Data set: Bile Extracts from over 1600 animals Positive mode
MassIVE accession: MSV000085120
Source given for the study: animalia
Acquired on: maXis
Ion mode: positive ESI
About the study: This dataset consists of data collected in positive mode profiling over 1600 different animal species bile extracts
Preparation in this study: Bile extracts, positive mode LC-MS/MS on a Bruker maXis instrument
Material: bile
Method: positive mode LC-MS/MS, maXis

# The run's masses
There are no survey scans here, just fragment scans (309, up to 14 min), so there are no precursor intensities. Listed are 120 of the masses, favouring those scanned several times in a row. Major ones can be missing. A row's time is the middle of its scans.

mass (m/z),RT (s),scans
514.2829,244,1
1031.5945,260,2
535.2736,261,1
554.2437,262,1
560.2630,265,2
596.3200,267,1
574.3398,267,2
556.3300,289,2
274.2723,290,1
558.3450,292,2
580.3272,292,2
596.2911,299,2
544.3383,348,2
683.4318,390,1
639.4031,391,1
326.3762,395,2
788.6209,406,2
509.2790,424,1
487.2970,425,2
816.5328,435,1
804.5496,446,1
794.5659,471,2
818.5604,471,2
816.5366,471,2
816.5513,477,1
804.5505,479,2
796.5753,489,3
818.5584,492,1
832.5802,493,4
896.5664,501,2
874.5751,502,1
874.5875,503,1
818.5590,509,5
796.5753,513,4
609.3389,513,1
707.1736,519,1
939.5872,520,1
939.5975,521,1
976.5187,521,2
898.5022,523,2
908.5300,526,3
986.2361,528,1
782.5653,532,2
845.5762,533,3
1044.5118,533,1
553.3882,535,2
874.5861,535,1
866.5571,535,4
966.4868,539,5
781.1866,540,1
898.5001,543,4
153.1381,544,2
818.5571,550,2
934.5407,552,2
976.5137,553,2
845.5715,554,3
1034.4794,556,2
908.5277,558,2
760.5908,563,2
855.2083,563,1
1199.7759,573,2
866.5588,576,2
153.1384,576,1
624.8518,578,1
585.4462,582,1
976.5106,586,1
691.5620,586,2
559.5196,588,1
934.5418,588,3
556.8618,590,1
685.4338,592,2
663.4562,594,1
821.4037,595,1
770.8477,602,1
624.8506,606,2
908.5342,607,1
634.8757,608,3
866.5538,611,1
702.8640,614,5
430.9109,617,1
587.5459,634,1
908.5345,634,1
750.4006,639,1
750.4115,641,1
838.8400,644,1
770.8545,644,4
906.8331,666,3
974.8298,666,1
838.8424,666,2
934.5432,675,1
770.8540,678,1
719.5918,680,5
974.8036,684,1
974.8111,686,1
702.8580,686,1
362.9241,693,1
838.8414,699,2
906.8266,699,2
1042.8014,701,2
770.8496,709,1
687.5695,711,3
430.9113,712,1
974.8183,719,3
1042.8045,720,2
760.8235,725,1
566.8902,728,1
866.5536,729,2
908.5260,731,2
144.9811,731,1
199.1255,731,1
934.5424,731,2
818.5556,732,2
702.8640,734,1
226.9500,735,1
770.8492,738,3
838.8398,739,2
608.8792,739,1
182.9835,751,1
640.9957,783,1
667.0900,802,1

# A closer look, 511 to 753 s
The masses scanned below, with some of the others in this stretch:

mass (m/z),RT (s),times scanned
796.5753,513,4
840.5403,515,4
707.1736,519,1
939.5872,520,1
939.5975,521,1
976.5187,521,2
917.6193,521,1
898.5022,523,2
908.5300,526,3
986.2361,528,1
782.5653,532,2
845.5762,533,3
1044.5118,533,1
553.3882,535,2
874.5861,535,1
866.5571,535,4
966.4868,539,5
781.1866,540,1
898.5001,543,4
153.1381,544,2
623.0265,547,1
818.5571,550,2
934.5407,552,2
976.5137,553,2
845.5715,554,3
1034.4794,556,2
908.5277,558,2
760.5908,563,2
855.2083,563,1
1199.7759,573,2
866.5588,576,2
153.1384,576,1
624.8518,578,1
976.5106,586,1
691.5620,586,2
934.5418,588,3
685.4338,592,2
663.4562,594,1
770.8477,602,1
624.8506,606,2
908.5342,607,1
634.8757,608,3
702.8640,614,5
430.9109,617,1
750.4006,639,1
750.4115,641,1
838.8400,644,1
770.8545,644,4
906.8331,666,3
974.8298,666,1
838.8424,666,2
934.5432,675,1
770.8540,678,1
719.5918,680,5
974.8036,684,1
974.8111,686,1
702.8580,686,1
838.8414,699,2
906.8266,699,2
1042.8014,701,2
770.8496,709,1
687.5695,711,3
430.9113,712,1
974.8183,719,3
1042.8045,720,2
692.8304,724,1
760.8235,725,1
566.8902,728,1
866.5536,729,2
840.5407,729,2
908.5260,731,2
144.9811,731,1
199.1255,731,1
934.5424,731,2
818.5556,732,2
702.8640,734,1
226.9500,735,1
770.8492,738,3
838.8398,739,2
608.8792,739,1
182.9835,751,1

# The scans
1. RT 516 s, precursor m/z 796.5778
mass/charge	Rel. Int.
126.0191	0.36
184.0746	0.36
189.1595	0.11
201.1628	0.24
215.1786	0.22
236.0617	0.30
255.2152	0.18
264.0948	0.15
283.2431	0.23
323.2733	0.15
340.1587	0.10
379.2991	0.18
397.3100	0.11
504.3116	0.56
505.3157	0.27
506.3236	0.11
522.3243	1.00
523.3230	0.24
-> Composition C45H83NO8P+; not identified further. Class: Glycerophospholipids. A better scan would help confirm this.
Peaks: 506.3236: C25H49NO7P+ | 504.3116: C25H47NO7P+ | 283.2431: C21H31+ | 215.1786: C16H23+ | 201.1628: C15H21+ | 126.0191: C5H4NO3+

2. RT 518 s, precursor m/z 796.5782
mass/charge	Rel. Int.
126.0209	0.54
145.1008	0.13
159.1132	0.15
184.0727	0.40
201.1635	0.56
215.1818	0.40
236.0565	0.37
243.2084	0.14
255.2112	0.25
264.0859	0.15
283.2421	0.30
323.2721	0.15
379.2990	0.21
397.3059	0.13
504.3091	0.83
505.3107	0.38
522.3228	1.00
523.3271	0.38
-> C45H83NO8P+; most likely C45H82NO8P as [M+H]+. No structure assigned. Class: Glycerophospholipids. A better scan would help confirm this.
Peaks: 522.3228: C25H49NO8P+ | 504.3091: C25H47NO7P+ | 283.2421: C21H31+ | 255.2112: C19H27+ | 243.2084: C18H27+ | 236.0565: C11H10NO5+ | 201.1635: C15H21+ | 184.0727: C5H15NO4P+ | 145.1008: C11H13+

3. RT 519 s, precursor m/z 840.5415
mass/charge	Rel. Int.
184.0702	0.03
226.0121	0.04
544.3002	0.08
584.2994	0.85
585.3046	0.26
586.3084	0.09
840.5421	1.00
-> Best ion formula, uncertain: C47H80NNaO8P+. Another ion of the same compound would help confirm this. Much of the strong signal is not assigned to this ion.

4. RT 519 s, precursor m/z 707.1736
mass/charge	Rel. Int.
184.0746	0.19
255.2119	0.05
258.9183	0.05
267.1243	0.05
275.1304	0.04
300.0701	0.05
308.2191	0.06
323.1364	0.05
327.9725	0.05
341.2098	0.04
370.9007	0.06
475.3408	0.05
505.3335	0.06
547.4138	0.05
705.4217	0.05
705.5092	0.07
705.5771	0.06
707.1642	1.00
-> Likely siloxane background ion. A better scan would help confirm this.

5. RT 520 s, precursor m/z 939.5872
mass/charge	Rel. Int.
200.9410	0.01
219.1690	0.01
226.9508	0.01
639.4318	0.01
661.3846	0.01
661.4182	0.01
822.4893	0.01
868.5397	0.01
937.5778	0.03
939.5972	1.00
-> Best ion formula, uncertain: C51H88O13P+. A better scan would help confirm this.

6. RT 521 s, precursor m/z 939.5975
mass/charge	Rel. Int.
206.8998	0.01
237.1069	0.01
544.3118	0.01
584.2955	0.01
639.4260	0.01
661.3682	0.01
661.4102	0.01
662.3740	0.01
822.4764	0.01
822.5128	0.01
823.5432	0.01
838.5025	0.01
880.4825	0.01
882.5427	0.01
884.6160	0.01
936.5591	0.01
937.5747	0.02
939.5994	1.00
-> Best ion formula, uncertain: C51H88O13P+. A better scan would help confirm this.
Peaks: 939.5994: C51H88O13P+ (precursor) | 823.5432: C46H80O10P+ | 661.3682: C33H58O11P+

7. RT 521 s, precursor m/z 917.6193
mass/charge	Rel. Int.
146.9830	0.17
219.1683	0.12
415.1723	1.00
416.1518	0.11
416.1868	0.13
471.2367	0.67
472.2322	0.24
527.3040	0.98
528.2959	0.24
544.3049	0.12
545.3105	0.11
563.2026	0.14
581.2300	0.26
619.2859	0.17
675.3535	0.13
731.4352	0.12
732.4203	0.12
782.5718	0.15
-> Tentatively CC(C)(C)c1cc(CCC(=O)OCC(CO)(COC(=O)CCc2cc(C(C)(C)C)c(O)c(C(C)(C)C)c2)COC(=O)CCc2cc(C(C)(C)C)c(O)c(C(C)(C)C)c2)cc(C(C)(C)C)c1O (C56H84O10, [M+H]+). A better scan would help confirm this.
Peaks: 675.3535: C40H51O9+ | 619.2859: C36H43O9+ | 545.3105: C31H45O8+ | 527.3040: C31H43O7+ | 471.2367: C27H35O7+
Ranked candidates for C56H84O10 [M+H]+: CC(C)(C)c1cc(CCC(=O)OCC(CO)(COC(=O)CCc2cc(C(C)(C)C)c(O)c(C(C)(C)C)c2)COC(=O)CCc2cc(C(C)(C)C)c(O)c(C(C)(C)C)c2)cc(C(C)(C)C)c1O: 67% | other: 33%

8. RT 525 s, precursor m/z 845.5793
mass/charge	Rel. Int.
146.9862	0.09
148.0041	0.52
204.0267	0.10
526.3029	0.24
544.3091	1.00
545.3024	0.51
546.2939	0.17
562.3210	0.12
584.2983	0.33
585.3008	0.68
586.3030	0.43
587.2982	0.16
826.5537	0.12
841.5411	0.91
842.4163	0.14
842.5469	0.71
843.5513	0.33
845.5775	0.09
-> Best ion formula, uncertain: C48H82N2O8P+. Another ion of the same compound would help confirm this.

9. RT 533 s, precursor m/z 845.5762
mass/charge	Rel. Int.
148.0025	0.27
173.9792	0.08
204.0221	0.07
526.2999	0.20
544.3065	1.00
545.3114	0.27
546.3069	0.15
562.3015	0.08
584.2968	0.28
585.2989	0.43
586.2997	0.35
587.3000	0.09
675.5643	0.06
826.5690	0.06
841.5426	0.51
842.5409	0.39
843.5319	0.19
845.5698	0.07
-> Best ion formula, uncertain: C48H82N2O8P+. Another ion of the same compound would help confirm this.

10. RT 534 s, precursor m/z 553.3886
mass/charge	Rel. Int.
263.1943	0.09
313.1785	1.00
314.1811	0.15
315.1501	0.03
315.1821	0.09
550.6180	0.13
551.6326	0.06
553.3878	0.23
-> Best ion formula, uncertain: C30H58NaO5S+.
Peaks: 553.3878: C30H58NaO5S+ (precursor) | 313.1785: C15H30NaO3S+
Ranked candidates for C30H58O5S [M+Na]+: Didodecyl 3,3'-sulphinylbispropionate, CCCCCCCCCCCCOC(=O)CC[S+]([O-])CCC(=O)OCCCCCCCCCCCC: 37% | other: 63%

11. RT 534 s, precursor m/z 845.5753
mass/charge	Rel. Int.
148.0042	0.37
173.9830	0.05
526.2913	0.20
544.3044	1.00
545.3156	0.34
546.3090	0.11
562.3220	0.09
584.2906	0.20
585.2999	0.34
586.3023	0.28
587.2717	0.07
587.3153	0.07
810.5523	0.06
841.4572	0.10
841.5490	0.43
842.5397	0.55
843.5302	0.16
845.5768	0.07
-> Best ion formula, uncertain: C48H82N2O8P+. Another ion of the same compound would help confirm this.
Peaks: 845.5768: C48H82N2O8P+ (precursor) | 587.3153: C33H48O7P+ | 545.3156: C30H46N2O5P+ | 544.3044: C27H47NO8P+ | 526.2913: C27H45NO7P+

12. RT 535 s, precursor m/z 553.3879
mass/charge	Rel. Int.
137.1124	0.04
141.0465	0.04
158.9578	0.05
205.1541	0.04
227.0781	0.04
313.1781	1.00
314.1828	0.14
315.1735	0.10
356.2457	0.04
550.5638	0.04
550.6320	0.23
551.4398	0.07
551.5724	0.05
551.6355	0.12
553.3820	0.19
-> Best ion formula, uncertain: C30H58NaO5S+.
Peaks: 313.1781: C15H30NaO3S+
Ranked candidates for C30H58O5S [M+Na]+: Didodecyl 3,3'-sulphinylbispropionate, CCCCCCCCCCCCOC(=O)CC[S+]([O-])CCC(=O)OCCCCCCCCCCCC: 25% | other: 75%

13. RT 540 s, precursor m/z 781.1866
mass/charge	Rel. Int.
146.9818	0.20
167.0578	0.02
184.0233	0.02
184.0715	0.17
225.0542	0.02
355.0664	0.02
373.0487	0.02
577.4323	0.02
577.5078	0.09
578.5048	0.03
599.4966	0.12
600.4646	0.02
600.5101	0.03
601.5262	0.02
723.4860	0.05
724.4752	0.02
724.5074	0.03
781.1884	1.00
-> Likely siloxane background ion. A better scan would help confirm this.

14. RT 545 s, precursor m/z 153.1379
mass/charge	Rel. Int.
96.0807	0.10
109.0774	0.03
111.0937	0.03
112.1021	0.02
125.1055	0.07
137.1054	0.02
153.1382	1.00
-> Composition C9H17N2+; not identified further. A better scan would help confirm this.

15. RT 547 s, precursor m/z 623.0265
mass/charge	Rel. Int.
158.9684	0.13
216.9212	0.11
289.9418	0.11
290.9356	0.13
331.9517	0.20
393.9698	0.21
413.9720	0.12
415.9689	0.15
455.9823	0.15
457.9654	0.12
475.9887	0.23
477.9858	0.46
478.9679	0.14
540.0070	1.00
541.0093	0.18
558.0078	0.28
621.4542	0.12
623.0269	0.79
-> Likely inorganic or metal-containing ion. A better scan would help confirm this.

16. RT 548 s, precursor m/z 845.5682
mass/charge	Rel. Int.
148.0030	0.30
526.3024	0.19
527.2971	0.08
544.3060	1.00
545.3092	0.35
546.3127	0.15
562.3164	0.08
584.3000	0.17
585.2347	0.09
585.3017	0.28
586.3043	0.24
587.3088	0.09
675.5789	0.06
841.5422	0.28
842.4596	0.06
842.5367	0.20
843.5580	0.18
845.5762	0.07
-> Best ion formula, uncertain: C46H83N2NaO8P+. Another ion of the same compound would help confirm this.
Peaks: 845.5762: C46H83N2NaO8P+ (precursor) | 544.3060: C27H47NO8P+ | 526.3024: C29H46NNaO4P+

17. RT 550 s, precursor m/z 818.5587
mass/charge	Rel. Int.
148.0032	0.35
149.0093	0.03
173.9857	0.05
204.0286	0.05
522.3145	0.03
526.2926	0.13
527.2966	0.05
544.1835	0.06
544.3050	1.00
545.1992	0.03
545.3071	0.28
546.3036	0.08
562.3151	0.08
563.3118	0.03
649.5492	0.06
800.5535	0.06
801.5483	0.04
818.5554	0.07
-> C47H81NO8P+; most likely C47H82NO9P as [M+H-H2O]+. No structure assigned. A better scan would help confirm this.
Peaks: 800.5535: C47H79NO7P+ loss of H2O | 544.3050: C27H47NO8P+ | 526.2926: C27H45NO7P+ | 204.0286: C10H6NO4+

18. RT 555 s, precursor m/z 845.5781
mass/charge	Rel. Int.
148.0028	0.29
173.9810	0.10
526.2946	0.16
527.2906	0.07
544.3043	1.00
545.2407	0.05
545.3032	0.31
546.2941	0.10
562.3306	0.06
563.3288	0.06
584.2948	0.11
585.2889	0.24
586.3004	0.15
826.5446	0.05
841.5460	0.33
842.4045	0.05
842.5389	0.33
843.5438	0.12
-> Best ion formula, uncertain: C46H83N2NaO8P+. Another ion of the same compound would help confirm this.
Peaks: 546.2941: C28H46NNaO6P+

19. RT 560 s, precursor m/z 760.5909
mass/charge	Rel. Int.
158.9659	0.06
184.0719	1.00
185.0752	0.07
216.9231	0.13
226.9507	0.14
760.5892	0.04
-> C42H83NO8P+; most likely C42H82NO8P as [M+H]+. No structure assigned. Class: Glycerophospholipids. A better scan would help confirm this.
Peaks: 760.5892: C42H83NO8P+ (precursor) | 184.0719: C5H15NO4P+

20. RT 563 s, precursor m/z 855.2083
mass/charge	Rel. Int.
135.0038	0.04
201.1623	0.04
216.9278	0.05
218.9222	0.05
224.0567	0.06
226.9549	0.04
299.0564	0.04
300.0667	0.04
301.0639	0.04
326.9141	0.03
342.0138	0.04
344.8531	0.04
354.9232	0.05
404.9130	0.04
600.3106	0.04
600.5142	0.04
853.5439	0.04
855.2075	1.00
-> Best ion formula, uncertain: C42H40NaO18+. A better scan would help confirm this.

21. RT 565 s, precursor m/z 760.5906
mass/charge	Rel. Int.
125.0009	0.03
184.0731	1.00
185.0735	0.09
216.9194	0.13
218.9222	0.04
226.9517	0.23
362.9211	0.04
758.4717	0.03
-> C42H83NO8P+; most likely C42H82NO8P as [M+H]+. No structure assigned. Class: Glycerophospholipids. A better scan would help confirm this.
Peaks: 184.0731: C5H15NO4P+

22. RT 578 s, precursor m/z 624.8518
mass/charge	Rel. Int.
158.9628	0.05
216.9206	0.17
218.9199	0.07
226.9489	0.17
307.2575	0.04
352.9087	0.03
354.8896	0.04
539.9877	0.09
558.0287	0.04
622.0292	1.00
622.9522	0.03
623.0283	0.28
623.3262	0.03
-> Likely inorganic or metal-containing ion. A better scan would help confirm this.

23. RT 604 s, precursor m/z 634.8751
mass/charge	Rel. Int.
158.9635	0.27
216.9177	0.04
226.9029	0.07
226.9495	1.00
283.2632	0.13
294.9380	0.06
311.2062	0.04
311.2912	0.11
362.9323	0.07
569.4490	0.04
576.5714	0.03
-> Likely salt cluster ion.

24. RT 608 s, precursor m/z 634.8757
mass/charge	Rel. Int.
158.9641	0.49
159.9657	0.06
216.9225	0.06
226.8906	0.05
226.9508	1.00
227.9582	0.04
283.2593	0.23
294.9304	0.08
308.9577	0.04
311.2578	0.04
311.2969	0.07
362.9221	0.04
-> Likely salt cluster ion.

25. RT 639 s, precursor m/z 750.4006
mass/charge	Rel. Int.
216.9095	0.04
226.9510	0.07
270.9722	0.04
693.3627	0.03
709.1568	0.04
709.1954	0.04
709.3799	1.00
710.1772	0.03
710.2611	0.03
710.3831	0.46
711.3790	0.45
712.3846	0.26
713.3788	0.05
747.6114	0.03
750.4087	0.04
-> Tentative formulas, best first: C37H61NNaO13+ 0.10. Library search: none.

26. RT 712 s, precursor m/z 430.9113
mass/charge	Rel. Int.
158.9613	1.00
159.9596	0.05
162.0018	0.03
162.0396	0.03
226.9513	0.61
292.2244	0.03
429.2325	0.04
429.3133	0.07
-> Likely salt cluster ion.

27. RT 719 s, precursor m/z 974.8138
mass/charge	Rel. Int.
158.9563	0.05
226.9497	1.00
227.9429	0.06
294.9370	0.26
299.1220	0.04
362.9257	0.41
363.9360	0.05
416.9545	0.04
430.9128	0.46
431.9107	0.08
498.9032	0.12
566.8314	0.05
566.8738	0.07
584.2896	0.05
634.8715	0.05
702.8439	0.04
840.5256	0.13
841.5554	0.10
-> Best ion formula, uncertain: C63H108NO6+. A better scan would help confirm this. Much of the strong signal is not assigned to this ion.

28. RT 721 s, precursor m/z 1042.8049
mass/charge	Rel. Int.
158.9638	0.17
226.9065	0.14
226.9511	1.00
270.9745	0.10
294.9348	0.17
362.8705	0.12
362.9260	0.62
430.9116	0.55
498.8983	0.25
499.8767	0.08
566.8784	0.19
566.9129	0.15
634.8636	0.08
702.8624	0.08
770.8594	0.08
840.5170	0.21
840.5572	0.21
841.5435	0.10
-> Likely salt cluster ion.

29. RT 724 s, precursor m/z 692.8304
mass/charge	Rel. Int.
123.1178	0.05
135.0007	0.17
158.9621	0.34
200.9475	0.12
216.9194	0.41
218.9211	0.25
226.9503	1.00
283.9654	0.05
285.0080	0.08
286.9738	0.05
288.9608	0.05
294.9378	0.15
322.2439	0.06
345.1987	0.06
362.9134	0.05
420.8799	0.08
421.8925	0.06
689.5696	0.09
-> Likely inorganic or metal-containing ion.

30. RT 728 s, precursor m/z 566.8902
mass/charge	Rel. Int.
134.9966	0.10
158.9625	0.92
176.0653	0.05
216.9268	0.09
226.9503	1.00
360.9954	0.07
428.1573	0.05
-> Likely salt cluster ion.

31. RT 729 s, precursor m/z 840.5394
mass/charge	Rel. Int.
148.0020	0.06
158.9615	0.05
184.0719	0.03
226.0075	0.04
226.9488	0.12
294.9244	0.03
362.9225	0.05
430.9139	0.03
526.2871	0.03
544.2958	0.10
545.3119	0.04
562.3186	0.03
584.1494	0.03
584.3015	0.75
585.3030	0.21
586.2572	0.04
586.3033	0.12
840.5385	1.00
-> Best ion formula, uncertain: C45H79NO11P+. Another ion of the same compound would help confirm this.

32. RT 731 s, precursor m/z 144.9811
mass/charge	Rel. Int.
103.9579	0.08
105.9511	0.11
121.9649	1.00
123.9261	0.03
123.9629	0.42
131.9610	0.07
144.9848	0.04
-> Likely inorganic or metal-containing ion.

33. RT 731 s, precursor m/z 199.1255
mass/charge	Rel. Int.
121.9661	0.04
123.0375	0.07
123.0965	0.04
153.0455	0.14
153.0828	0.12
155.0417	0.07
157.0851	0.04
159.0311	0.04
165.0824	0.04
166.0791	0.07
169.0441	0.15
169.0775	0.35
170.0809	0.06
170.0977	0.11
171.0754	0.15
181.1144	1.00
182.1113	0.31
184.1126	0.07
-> Neutral losses: H2O to 181.1144, C2H6O to 153.0828. No formula scored well. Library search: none.

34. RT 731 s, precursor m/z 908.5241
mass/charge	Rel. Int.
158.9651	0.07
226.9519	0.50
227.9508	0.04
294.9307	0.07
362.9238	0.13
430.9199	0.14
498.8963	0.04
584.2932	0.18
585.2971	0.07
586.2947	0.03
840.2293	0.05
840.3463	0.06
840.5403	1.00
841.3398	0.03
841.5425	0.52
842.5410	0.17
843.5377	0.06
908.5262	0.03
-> Best ion formula, uncertain: C47H81NaO13P+. What was isolated is the M+1 isotope of that ion.

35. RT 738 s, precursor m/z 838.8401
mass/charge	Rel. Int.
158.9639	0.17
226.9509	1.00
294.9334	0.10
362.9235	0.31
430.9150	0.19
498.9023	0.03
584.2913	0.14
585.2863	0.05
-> Likely salt cluster ion.

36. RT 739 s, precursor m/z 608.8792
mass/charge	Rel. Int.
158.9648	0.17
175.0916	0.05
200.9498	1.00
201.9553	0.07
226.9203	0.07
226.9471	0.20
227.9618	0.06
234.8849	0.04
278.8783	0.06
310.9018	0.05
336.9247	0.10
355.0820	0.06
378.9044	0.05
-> Likely inorganic or metal-containing ion.

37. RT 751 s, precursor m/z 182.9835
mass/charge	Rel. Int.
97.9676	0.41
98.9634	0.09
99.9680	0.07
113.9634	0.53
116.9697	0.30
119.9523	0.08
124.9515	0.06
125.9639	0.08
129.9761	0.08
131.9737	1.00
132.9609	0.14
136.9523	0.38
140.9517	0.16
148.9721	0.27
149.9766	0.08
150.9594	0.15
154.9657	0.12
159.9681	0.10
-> Likely inorganic or metal-containing ion.

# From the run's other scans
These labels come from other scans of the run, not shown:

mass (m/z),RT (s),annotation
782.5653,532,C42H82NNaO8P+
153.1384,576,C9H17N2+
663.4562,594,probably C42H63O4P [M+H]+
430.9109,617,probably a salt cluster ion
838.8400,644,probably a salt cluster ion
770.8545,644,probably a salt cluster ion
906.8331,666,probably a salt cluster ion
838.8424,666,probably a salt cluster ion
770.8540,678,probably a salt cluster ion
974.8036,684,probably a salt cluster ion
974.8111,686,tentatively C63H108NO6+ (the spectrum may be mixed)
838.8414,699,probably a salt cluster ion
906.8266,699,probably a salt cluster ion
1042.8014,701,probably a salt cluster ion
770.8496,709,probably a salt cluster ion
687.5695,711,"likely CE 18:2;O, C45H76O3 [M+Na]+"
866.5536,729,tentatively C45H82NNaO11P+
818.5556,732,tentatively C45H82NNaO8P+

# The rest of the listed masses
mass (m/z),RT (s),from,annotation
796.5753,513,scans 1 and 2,probably C45H82NO8P [M+H]+
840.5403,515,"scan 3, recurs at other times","tentatively C47H80NNaO8P+ (the spectrum may be mixed) (perhaps background, or a peak's tail)"
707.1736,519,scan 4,probably a siloxane background ion
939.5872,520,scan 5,tentatively C51H88O13P+
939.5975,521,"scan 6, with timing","tentatively C51H88O13P+, though it may just be [M+Na]+ of the molecule that gives 917.6193 (C56H84O10), usually a lab contaminant"
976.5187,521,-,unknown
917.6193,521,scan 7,"tentatively CC(C)(C)c1cc(CCC(=O)OCC(CO)(COC(=O)CCc2cc(C(C)(C)C)c(O)c(C(C)(C)C)c2)COC(=O)CCc2cc(C(C)(C)C)c(O)c(C(C)(C)C)c2)cc(C(C)(C)C)c1O, C56H84O10 [M+H]+, usually a lab contaminant"
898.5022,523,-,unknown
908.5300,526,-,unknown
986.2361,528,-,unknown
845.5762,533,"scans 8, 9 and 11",tentatively C48H82N2O8P+
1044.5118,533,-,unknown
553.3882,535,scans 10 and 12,tentatively C30H58NaO5S+
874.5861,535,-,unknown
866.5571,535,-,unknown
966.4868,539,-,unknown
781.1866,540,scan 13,probably a siloxane background ion
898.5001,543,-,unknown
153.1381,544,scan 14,probably C9H17N2+
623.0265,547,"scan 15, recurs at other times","probably an inorganic or metal-containing ion (perhaps background, or a peak's tail)"
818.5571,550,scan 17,probably C47H82NO9P [M+H-H2O]+
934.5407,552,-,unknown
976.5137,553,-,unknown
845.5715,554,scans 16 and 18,tentatively C46H83N2NaO8P+
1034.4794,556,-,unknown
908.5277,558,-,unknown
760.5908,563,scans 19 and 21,probably C42H82NO8P [M+H]+
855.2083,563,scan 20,tentatively C42H40NaO18+
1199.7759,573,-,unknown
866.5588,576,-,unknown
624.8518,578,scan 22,probably an inorganic or metal-containing ion
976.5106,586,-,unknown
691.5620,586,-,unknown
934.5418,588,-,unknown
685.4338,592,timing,probably [M+Na]+ of the molecule that gives 663.4562 (C42H63O4P)
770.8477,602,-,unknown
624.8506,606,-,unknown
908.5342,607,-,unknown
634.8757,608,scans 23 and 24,probably a salt cluster ion
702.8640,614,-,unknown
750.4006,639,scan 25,unknown
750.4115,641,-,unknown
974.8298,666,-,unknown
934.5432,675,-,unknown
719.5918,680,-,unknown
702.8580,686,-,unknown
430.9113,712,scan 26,probably a salt cluster ion
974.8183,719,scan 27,tentatively C63H108NO6+ (the spectrum may be mixed)
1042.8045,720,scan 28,probably a salt cluster ion
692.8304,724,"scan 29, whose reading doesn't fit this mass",unknown
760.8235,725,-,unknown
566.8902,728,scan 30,probably a salt cluster ion
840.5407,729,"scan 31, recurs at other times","tentatively C45H79NO11P+ (perhaps background, or a peak's tail)"
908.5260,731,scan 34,perhaps an isotope peak of C47H81NaO13P+
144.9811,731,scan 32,probably an inorganic or metal-containing ion
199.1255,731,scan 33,unknown
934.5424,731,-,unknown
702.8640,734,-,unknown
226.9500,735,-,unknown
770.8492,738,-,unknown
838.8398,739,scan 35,probably a salt cluster ion
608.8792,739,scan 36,probably an inorganic or metal-containing ion
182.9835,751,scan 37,probably an inorganic or metal-containing ion

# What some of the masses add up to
- At 594 s, 2 masses probably come from one molecule, C42H63O4P: 663.4562 [M+H]+ and 685.4338 [M+Na]+.